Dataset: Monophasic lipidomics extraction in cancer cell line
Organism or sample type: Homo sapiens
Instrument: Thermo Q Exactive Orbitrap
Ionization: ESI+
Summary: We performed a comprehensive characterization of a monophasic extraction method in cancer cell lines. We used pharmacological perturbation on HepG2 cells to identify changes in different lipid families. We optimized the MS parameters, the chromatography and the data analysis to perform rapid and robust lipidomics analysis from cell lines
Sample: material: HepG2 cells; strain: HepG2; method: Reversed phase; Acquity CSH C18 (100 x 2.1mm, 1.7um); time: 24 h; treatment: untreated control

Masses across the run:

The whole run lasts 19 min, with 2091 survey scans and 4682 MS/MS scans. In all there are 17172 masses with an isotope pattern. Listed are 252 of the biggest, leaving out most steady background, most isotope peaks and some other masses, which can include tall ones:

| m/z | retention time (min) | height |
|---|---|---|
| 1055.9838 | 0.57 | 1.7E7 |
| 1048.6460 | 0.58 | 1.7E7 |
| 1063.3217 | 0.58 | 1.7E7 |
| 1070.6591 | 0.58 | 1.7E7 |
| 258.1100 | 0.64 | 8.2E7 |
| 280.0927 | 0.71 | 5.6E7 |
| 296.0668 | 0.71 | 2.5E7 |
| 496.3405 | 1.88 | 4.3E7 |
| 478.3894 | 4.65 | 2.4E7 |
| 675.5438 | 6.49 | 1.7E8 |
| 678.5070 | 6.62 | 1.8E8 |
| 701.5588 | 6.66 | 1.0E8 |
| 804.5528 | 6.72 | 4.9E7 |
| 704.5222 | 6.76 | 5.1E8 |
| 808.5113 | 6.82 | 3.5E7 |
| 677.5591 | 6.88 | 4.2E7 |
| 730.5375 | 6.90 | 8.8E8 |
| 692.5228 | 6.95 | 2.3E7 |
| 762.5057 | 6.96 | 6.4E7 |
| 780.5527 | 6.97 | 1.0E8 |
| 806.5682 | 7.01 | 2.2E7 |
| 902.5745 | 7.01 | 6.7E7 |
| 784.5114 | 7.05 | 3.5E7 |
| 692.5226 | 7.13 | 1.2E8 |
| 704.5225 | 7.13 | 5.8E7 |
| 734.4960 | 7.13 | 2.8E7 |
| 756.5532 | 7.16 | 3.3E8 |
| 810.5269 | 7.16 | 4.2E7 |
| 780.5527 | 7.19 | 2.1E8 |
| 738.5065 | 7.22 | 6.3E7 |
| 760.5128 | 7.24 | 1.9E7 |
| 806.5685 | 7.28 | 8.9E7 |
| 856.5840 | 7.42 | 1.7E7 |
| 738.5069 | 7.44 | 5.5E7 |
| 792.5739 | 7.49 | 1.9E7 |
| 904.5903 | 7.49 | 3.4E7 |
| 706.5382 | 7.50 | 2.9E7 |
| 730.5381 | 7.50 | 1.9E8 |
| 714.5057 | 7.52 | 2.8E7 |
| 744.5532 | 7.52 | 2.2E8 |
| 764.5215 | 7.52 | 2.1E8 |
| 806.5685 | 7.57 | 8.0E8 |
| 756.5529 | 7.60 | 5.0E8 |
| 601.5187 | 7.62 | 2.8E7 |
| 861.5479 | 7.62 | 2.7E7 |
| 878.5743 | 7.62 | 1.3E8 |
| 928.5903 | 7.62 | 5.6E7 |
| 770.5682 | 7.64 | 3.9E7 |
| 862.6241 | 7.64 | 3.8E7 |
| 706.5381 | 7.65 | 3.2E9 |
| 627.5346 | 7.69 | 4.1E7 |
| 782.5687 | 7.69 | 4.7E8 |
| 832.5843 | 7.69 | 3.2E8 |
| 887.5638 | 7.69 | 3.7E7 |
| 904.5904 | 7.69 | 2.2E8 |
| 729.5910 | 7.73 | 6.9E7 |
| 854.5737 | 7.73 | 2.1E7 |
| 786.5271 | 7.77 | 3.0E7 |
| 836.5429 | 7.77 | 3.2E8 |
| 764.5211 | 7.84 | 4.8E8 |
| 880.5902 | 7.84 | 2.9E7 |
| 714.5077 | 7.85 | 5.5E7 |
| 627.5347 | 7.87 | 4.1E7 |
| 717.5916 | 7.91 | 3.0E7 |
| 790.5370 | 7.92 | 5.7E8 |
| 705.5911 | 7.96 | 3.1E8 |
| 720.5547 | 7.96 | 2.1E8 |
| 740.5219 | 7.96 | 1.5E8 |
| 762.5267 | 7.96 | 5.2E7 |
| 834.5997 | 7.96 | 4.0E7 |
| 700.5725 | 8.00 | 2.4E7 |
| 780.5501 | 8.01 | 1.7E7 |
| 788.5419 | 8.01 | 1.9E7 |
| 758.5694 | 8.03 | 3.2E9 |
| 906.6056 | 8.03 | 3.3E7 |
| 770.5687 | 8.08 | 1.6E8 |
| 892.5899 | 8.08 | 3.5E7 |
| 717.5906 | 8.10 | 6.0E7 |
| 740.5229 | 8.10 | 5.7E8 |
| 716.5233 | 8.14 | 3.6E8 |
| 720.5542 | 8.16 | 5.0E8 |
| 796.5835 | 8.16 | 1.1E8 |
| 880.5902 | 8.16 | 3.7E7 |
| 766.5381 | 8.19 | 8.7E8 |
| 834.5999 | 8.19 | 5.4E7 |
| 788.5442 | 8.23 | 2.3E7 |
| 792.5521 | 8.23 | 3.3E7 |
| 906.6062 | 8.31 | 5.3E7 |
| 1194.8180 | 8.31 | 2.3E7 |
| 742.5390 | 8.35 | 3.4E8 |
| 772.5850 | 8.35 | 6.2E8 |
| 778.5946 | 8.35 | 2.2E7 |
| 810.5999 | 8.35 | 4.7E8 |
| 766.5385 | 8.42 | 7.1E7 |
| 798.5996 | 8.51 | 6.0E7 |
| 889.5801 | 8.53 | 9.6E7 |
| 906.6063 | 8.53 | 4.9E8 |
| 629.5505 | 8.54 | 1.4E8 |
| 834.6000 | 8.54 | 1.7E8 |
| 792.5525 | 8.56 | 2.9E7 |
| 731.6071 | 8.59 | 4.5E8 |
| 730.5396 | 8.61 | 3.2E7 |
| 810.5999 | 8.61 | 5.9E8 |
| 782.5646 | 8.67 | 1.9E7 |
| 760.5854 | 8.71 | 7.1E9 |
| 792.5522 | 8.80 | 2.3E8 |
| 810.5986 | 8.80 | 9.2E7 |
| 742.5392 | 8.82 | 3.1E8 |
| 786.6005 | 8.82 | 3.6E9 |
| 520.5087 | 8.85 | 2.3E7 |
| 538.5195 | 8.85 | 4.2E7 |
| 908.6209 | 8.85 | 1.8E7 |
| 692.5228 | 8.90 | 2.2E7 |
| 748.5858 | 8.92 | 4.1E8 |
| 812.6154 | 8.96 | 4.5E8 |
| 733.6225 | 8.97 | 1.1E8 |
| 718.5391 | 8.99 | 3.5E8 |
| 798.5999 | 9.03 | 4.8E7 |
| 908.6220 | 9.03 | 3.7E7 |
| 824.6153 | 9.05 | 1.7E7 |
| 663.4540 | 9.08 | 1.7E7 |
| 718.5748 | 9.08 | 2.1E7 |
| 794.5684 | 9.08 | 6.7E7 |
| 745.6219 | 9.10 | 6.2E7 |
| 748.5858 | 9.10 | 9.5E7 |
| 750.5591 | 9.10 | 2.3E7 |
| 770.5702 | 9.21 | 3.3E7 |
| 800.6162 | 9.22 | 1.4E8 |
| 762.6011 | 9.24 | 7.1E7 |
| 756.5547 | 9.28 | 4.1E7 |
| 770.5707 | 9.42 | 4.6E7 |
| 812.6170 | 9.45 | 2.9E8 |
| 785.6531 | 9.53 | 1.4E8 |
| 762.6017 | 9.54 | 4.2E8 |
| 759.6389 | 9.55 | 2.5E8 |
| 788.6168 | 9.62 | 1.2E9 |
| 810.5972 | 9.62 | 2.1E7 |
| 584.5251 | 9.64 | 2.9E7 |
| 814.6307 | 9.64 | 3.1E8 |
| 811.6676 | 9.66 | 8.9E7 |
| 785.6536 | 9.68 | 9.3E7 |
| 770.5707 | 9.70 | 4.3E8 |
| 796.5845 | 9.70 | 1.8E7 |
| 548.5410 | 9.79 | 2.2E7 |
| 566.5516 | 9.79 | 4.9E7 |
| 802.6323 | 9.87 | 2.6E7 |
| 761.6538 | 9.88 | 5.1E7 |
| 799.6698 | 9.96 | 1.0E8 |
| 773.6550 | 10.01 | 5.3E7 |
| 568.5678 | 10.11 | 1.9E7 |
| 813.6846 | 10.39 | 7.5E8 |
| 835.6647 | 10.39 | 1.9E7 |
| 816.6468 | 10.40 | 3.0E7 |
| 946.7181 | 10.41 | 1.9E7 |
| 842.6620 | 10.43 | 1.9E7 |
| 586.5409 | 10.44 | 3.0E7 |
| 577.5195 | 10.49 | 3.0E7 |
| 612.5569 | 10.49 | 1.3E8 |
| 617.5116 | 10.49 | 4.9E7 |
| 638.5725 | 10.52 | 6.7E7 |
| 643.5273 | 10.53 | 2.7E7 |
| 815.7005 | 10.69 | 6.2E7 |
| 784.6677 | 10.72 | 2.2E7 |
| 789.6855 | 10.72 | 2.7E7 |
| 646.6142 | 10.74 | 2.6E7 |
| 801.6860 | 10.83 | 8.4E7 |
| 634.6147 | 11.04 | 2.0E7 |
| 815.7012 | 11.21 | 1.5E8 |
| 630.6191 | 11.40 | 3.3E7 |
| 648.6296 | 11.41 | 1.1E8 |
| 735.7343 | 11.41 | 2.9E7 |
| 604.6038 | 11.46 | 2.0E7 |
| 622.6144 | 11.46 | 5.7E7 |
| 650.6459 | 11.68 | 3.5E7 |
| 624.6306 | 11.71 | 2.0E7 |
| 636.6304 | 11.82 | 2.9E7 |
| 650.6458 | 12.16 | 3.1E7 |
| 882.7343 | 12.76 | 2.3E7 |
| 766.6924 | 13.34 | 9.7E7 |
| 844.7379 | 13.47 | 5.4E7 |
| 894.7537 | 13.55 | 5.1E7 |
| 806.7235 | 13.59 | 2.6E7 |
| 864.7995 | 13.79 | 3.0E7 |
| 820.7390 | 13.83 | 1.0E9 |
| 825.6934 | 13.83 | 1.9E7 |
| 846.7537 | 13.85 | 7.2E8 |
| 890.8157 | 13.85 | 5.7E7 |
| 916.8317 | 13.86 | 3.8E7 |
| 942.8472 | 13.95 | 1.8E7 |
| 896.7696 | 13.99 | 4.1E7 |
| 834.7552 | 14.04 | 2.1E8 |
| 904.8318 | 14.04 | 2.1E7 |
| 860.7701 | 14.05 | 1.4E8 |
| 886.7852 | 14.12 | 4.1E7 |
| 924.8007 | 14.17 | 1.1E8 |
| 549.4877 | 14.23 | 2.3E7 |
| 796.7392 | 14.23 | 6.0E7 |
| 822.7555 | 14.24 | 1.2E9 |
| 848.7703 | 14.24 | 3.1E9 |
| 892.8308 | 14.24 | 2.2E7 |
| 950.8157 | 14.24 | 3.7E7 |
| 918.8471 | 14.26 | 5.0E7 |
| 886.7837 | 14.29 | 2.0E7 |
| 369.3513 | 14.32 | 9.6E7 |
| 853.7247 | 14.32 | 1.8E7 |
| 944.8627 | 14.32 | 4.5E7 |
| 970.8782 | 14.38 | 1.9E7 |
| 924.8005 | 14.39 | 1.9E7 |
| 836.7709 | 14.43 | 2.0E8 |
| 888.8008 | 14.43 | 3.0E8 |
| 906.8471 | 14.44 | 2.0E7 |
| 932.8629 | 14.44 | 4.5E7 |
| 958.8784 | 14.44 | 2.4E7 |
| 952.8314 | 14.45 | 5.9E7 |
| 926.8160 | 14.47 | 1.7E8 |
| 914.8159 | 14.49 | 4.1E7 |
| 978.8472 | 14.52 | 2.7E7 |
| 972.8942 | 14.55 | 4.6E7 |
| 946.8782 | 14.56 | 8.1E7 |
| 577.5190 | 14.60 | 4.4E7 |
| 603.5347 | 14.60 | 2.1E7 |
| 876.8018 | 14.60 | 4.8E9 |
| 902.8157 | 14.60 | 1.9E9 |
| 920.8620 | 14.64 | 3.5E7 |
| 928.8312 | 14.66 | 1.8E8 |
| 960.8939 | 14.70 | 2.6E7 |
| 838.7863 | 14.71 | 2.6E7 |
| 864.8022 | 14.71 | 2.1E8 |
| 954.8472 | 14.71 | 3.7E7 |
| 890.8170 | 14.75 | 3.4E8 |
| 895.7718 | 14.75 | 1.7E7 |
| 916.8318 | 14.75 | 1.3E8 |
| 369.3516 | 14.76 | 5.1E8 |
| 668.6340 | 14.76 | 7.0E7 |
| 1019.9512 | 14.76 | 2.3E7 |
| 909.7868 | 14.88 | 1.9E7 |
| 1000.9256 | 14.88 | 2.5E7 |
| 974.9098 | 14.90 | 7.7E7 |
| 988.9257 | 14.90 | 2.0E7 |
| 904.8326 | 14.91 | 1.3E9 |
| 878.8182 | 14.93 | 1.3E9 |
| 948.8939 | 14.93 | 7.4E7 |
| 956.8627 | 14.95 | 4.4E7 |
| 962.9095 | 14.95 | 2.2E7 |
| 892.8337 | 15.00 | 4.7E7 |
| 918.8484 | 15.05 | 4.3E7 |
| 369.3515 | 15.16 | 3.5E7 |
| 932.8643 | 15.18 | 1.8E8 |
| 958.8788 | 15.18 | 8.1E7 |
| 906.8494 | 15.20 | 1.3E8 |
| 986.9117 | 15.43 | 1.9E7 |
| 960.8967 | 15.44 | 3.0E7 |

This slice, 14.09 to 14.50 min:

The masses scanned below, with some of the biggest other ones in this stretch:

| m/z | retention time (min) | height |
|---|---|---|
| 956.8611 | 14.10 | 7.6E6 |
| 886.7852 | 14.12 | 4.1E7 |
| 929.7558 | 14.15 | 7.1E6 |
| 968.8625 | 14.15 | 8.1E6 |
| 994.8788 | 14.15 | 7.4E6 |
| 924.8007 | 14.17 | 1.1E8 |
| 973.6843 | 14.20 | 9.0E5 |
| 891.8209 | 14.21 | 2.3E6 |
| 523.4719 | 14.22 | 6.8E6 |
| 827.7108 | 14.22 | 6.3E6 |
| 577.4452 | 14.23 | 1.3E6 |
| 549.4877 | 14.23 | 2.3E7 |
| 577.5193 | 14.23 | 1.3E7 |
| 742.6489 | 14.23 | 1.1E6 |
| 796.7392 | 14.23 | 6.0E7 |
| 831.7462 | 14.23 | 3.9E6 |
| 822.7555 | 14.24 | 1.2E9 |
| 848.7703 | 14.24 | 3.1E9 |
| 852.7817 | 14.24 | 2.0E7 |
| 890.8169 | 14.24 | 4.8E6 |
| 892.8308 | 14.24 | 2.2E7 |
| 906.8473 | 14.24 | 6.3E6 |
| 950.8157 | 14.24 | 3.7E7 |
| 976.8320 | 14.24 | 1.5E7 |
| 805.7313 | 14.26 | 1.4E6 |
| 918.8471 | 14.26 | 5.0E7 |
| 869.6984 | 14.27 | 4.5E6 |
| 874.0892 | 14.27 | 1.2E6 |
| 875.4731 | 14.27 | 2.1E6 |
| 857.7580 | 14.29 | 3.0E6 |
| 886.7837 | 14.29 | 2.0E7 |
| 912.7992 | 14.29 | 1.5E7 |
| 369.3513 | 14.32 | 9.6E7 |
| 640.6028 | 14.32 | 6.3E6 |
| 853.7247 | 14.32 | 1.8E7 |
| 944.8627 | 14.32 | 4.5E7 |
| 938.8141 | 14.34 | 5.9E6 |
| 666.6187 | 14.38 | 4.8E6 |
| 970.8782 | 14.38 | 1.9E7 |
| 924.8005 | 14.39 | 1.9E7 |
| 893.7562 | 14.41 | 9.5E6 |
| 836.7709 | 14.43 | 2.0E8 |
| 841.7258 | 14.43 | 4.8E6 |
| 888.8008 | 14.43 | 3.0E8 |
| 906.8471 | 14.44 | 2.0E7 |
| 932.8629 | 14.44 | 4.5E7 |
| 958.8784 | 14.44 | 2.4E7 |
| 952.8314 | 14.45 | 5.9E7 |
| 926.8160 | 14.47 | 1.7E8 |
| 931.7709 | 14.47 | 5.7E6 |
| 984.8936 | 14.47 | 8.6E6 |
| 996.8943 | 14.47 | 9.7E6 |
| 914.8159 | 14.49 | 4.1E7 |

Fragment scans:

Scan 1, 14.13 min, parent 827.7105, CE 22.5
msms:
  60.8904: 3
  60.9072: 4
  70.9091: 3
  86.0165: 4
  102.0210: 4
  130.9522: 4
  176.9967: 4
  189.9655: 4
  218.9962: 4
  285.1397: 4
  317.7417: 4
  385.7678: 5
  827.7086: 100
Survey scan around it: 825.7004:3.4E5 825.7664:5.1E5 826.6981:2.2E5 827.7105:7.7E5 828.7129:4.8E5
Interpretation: Composition C51H96NaO6+; not identified further. Another ion of the same compound would help confirm this.

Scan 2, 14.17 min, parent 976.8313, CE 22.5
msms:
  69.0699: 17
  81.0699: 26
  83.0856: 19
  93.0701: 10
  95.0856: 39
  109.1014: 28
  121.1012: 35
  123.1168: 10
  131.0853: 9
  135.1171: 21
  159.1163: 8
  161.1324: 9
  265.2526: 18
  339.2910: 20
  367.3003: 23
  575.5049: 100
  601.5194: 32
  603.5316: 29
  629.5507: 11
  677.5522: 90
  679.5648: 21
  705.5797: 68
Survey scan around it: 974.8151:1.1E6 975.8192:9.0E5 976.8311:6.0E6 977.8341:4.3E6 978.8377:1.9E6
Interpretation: triacylglycerol; TG 60:8; C63H106O6; [M+NH4]+.

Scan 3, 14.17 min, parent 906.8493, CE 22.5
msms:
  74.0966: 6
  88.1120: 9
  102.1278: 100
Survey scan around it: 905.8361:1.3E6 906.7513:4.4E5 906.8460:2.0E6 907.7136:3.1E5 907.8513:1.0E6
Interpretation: Tentative composition C57H112NO6+. Likely class: Glycerolipids.

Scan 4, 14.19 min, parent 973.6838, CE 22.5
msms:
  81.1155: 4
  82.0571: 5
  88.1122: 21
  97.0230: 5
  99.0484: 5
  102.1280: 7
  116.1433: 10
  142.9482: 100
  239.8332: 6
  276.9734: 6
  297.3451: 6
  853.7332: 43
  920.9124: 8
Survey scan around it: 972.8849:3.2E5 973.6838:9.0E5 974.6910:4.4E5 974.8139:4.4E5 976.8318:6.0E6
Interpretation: By mass alone: 116.1433 C7H18N+, 102.1280 C6H16N+, 88.1122 C5H14N+. No formula scored well. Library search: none.

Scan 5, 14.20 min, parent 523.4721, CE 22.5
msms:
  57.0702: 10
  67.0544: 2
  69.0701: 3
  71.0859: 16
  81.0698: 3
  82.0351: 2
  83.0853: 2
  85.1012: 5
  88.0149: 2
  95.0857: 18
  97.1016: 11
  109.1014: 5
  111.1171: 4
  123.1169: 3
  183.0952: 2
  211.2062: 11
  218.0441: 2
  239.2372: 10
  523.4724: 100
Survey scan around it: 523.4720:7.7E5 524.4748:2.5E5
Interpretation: Composition C33H63O4+; not identified further.

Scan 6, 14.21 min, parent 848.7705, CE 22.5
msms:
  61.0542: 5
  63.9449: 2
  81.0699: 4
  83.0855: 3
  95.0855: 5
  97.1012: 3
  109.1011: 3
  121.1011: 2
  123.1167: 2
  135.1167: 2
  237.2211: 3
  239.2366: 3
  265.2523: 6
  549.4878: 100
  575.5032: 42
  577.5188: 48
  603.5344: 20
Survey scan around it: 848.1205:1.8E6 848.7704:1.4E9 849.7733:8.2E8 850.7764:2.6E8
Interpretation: Lipid: TG 50:2 (C53H98O6, [M+NH4]+).

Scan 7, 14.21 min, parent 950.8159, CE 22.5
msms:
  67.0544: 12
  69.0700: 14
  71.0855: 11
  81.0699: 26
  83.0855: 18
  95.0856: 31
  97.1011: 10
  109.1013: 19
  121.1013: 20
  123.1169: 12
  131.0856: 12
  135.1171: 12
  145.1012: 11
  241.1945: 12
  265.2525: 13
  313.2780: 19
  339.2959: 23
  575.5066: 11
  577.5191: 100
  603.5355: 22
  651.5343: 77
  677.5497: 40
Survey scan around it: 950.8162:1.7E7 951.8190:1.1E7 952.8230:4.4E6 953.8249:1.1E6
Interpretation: [M+NH4]+ of TG 58:7, C61H104O6 (rule-based lipid annotation).

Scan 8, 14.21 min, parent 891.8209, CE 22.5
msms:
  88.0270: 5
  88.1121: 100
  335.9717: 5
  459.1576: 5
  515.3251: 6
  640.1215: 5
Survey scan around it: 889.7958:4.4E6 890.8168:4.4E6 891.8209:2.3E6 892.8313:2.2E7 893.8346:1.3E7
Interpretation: Tentative composition C56H108NO6+. The selected precursor is its M+1 isotope peak.

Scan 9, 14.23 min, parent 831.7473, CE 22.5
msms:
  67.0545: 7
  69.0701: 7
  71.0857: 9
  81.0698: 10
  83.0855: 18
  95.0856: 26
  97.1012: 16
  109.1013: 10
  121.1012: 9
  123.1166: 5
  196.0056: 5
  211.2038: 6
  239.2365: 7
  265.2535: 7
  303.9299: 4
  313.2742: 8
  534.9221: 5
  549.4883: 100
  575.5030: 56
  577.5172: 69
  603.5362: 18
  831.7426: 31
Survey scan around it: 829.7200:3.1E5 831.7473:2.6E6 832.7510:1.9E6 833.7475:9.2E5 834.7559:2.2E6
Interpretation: Appears at about the same time as scan 6, and the two masses fit one molecule, C53H98O6, as [M+NH4]+ there and [M+H]+ here. That would make the ion C53H99O6+.

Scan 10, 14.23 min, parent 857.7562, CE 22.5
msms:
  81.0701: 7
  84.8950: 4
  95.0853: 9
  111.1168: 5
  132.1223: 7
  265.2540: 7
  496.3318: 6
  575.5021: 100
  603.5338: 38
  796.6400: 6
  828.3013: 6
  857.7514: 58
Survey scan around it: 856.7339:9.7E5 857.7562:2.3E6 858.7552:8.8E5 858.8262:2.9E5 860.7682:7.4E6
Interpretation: By mass alone: 111.1168 C8H15+, 95.0853 C7H11+, 81.0701 C6H9+. No formula scored well. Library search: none.

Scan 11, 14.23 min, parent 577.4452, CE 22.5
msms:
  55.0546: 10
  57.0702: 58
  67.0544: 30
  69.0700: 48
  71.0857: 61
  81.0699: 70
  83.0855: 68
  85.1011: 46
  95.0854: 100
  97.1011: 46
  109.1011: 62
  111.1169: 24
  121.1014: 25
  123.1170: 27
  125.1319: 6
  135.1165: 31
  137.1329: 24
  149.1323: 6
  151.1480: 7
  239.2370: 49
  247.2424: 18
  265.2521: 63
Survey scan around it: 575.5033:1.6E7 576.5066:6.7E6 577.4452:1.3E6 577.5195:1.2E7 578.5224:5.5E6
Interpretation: Tentative composition C33H62NaO6+. The spectrum may be mixed.

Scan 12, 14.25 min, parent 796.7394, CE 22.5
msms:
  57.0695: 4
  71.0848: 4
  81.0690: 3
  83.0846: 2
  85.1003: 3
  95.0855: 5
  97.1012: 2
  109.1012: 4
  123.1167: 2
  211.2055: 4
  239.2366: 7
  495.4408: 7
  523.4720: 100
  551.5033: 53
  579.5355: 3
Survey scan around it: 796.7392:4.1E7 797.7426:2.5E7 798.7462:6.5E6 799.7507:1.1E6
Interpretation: [M+NH4]+ of TG 46:0, C49H94O6 (rule-based lipid annotation). Sum composition; the individual chains are not resolved.

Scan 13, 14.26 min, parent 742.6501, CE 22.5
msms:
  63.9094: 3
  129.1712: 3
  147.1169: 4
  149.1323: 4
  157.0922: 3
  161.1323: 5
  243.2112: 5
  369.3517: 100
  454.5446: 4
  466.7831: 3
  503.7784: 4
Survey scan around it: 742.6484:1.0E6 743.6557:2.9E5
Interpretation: [M+NH4]+ of CE 24:6, C51H80O2 (rule-based lipid annotation). Double-bond position and branching are not determined.

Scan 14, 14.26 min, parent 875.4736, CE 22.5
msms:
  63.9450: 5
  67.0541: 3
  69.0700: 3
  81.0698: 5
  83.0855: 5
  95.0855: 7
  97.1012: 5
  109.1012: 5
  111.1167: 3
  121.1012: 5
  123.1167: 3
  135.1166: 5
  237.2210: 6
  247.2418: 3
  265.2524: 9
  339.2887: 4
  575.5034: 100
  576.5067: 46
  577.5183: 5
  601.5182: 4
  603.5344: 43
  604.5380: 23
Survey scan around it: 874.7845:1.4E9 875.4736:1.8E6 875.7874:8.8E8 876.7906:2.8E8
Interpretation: By mass alone: 95.0855 C7H11+, 83.0855 C6H11+, 81.0698 C6H9+. No formula scored well. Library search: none. The spectrum may be mixed.

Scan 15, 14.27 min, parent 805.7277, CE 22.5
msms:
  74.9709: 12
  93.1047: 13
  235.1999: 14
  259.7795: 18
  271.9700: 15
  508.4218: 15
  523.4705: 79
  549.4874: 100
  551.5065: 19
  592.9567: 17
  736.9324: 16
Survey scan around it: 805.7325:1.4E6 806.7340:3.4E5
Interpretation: Ion C51H97O6+, likely [M+H]+ of C51H96O6; structure open. Likely class: Glycerolipids.

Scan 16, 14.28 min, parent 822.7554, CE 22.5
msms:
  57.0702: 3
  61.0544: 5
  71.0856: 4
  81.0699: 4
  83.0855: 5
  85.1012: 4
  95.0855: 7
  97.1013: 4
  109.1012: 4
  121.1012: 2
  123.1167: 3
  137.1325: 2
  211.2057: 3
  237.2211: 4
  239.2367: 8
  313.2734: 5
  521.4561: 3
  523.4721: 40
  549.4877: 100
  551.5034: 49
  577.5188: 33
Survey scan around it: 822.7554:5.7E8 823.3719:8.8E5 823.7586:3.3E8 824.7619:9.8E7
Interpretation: Lipid: TG 48:1 (C51H96O6, [M+NH4]+).

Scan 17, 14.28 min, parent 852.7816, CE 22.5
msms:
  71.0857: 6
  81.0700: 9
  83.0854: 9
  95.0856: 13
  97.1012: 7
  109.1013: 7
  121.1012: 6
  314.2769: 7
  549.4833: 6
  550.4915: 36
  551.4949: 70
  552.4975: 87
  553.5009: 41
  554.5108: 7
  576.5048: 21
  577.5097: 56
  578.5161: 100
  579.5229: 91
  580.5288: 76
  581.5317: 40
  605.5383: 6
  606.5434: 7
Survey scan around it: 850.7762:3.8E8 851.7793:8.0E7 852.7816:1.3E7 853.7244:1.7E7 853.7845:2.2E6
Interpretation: By mass alone: 109.1013 C8H13+, 97.1012 C7H13+, 95.0856 C7H11+, 83.0854 C6H11+, 81.0700 C6H9+. No formula scored well. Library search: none.

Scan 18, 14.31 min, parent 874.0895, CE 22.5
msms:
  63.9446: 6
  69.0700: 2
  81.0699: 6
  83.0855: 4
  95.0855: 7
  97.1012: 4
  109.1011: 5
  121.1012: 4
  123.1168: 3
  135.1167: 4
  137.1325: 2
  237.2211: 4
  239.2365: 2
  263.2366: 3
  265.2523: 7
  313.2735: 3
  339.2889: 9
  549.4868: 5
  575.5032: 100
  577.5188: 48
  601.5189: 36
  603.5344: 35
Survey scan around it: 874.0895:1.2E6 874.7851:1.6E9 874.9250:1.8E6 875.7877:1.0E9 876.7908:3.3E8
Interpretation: By mass alone: 95.0855 C7H11+, 81.0699 C6H9+. No formula scored well. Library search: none. The spectrum may be mixed.

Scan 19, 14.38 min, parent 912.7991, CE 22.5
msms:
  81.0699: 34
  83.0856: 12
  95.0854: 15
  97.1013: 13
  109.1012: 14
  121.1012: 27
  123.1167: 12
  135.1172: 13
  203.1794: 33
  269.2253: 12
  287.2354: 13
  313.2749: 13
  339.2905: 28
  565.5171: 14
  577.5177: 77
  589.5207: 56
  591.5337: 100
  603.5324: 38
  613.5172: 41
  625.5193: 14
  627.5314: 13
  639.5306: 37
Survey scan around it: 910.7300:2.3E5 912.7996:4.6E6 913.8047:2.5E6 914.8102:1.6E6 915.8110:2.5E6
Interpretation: triacylglycerol; TG 55:5; C58H102O6; [M+NH4]+.

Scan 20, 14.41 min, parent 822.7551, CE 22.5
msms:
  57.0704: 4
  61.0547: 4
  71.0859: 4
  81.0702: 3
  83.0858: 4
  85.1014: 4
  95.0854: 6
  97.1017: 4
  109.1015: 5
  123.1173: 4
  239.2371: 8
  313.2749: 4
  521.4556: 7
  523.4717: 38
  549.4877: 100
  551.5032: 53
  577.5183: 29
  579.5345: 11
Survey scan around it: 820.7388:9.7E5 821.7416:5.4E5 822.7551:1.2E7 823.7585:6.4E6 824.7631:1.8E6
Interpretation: Level 3: TG 48:1 | C51H96O6 | [M+NH4]+.

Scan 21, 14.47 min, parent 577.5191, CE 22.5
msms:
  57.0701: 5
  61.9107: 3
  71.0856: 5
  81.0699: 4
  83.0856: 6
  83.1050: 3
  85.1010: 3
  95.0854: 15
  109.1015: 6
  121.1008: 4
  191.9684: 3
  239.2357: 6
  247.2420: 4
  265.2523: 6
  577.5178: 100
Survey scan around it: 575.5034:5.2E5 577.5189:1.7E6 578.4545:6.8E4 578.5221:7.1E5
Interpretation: Composition C37H69O4+; not identified further. Likely class: Glycerolipids.

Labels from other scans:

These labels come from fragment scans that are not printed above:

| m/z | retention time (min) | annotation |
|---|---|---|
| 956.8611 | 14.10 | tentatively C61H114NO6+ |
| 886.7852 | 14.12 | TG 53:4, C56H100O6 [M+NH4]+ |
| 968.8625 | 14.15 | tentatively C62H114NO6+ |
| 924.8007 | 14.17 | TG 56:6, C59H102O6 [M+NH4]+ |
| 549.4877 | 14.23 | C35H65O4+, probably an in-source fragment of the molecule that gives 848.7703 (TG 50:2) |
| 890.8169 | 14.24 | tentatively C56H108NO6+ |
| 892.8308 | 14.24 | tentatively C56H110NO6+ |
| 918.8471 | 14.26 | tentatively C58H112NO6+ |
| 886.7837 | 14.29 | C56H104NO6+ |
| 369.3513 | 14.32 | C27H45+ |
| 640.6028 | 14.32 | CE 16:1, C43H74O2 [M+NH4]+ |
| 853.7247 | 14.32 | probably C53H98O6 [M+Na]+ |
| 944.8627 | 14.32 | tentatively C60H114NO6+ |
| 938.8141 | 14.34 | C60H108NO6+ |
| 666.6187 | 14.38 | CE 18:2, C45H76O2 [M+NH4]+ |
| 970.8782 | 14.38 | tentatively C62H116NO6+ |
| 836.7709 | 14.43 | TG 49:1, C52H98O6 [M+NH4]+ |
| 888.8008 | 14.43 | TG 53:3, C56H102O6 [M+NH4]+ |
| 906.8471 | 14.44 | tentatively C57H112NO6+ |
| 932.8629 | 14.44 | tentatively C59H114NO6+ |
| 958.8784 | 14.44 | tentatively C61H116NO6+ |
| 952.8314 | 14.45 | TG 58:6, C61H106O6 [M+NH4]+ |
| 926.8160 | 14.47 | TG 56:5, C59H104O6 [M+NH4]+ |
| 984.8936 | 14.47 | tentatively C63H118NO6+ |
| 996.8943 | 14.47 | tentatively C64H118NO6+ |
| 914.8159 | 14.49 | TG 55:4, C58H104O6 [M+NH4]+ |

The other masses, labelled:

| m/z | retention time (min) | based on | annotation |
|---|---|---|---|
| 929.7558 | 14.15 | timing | probably [M+Na]+ of the molecule that gives 924.8007 (TG 56:6) |
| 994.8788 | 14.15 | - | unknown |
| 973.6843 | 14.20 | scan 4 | unknown |
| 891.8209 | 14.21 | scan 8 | perhaps an isotope peak of C56H108NO6+ |
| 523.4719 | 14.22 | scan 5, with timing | C33H63O4+, probably an in-source fragment of the molecule that gives 822.7555 (TG 48:1) |
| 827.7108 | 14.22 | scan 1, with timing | probably [M+Na]+ of the molecule that gives 822.7555 (TG 48:1) |
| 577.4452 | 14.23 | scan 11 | tentatively C33H62NaO6+ (the spectrum may be mixed) |
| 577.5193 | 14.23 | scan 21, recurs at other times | C37H69O4+ (perhaps background, or a peak's tail) |
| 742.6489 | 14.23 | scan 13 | CE 24:6, C51H80O2 [M+NH4]+ |
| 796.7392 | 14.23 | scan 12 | TG 46:0, C49H94O6 [M+NH4]+ |
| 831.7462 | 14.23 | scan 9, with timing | probably [M+H]+ of the molecule that gives 848.7703 (TG 50:2) |
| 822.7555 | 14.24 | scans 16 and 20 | TG 48:1, C51H96O6 [M+NH4]+ |
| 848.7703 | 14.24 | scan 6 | TG 50:2, C53H98O6 [M+NH4]+ |
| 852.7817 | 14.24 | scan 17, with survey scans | probably an isotope peak of 848.7703 |
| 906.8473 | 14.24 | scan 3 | tentatively C57H112NO6+ |
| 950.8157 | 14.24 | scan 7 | TG 58:7, C61H104O6 [M+NH4]+ |
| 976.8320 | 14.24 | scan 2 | TG 60:8, C63H106O6 [M+NH4]+ |
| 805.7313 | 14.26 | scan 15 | probably C51H96O6 [M+H]+ |
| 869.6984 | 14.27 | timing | probably [M+K]+ of the molecule that gives 853.7247 (C53H98O6) |
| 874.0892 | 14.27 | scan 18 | unknown |
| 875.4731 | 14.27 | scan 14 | unknown |
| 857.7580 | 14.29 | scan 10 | unknown |
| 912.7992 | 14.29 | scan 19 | TG 55:5, C58H102O6 [M+NH4]+ |
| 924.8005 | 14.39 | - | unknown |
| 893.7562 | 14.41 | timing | probably [M+Na]+ of the molecule that gives 888.8008 (TG 53:3) |
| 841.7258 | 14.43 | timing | probably [M+Na]+ of the molecule that gives 836.7709 (TG 49:1) |
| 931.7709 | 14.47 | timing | probably [M+Na]+ of the molecule that gives 926.8160 (TG 56:5) |

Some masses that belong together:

- At 14.17 min, 2 masses probably come from one molecule, TG 56:6 (C59H102O6): 924.8007 [M+NH4]+ and 929.7558 [M+Na]+.
- At 14.24 min, 3 masses probably come from one molecule, TG 50:2 (C53H98O6): 848.7703 [M+NH4]+, 831.7462 [M+H]+ and 549.4877 fragment.
- At 14.24 min, 3 masses probably come from one molecule, TG 48:1 (C51H96O6): 822.7555 [M+NH4]+, 827.7108 [M+Na]+ and 523.4719 fragment.
- At 14.32 min, 2 masses probably come from one molecule, C53H98O6: 853.7247 [M+Na]+ and 869.6984 [M+K]+.
- At 14.43 min, 2 masses probably come from one molecule, TG 53:3 (C56H102O6): 888.8008 [M+NH4]+ and 893.7562 [M+Na]+.
- At 14.43 min, 2 masses probably come from one molecule, TG 49:1 (C52H98O6): 836.7709 [M+NH4]+ and 841.7258 [M+Na]+.
- At 14.47 min, 2 masses probably come from one molecule, TG 56:5 (C59H104O6): 926.8160 [M+NH4]+ and 931.7709 [M+Na]+.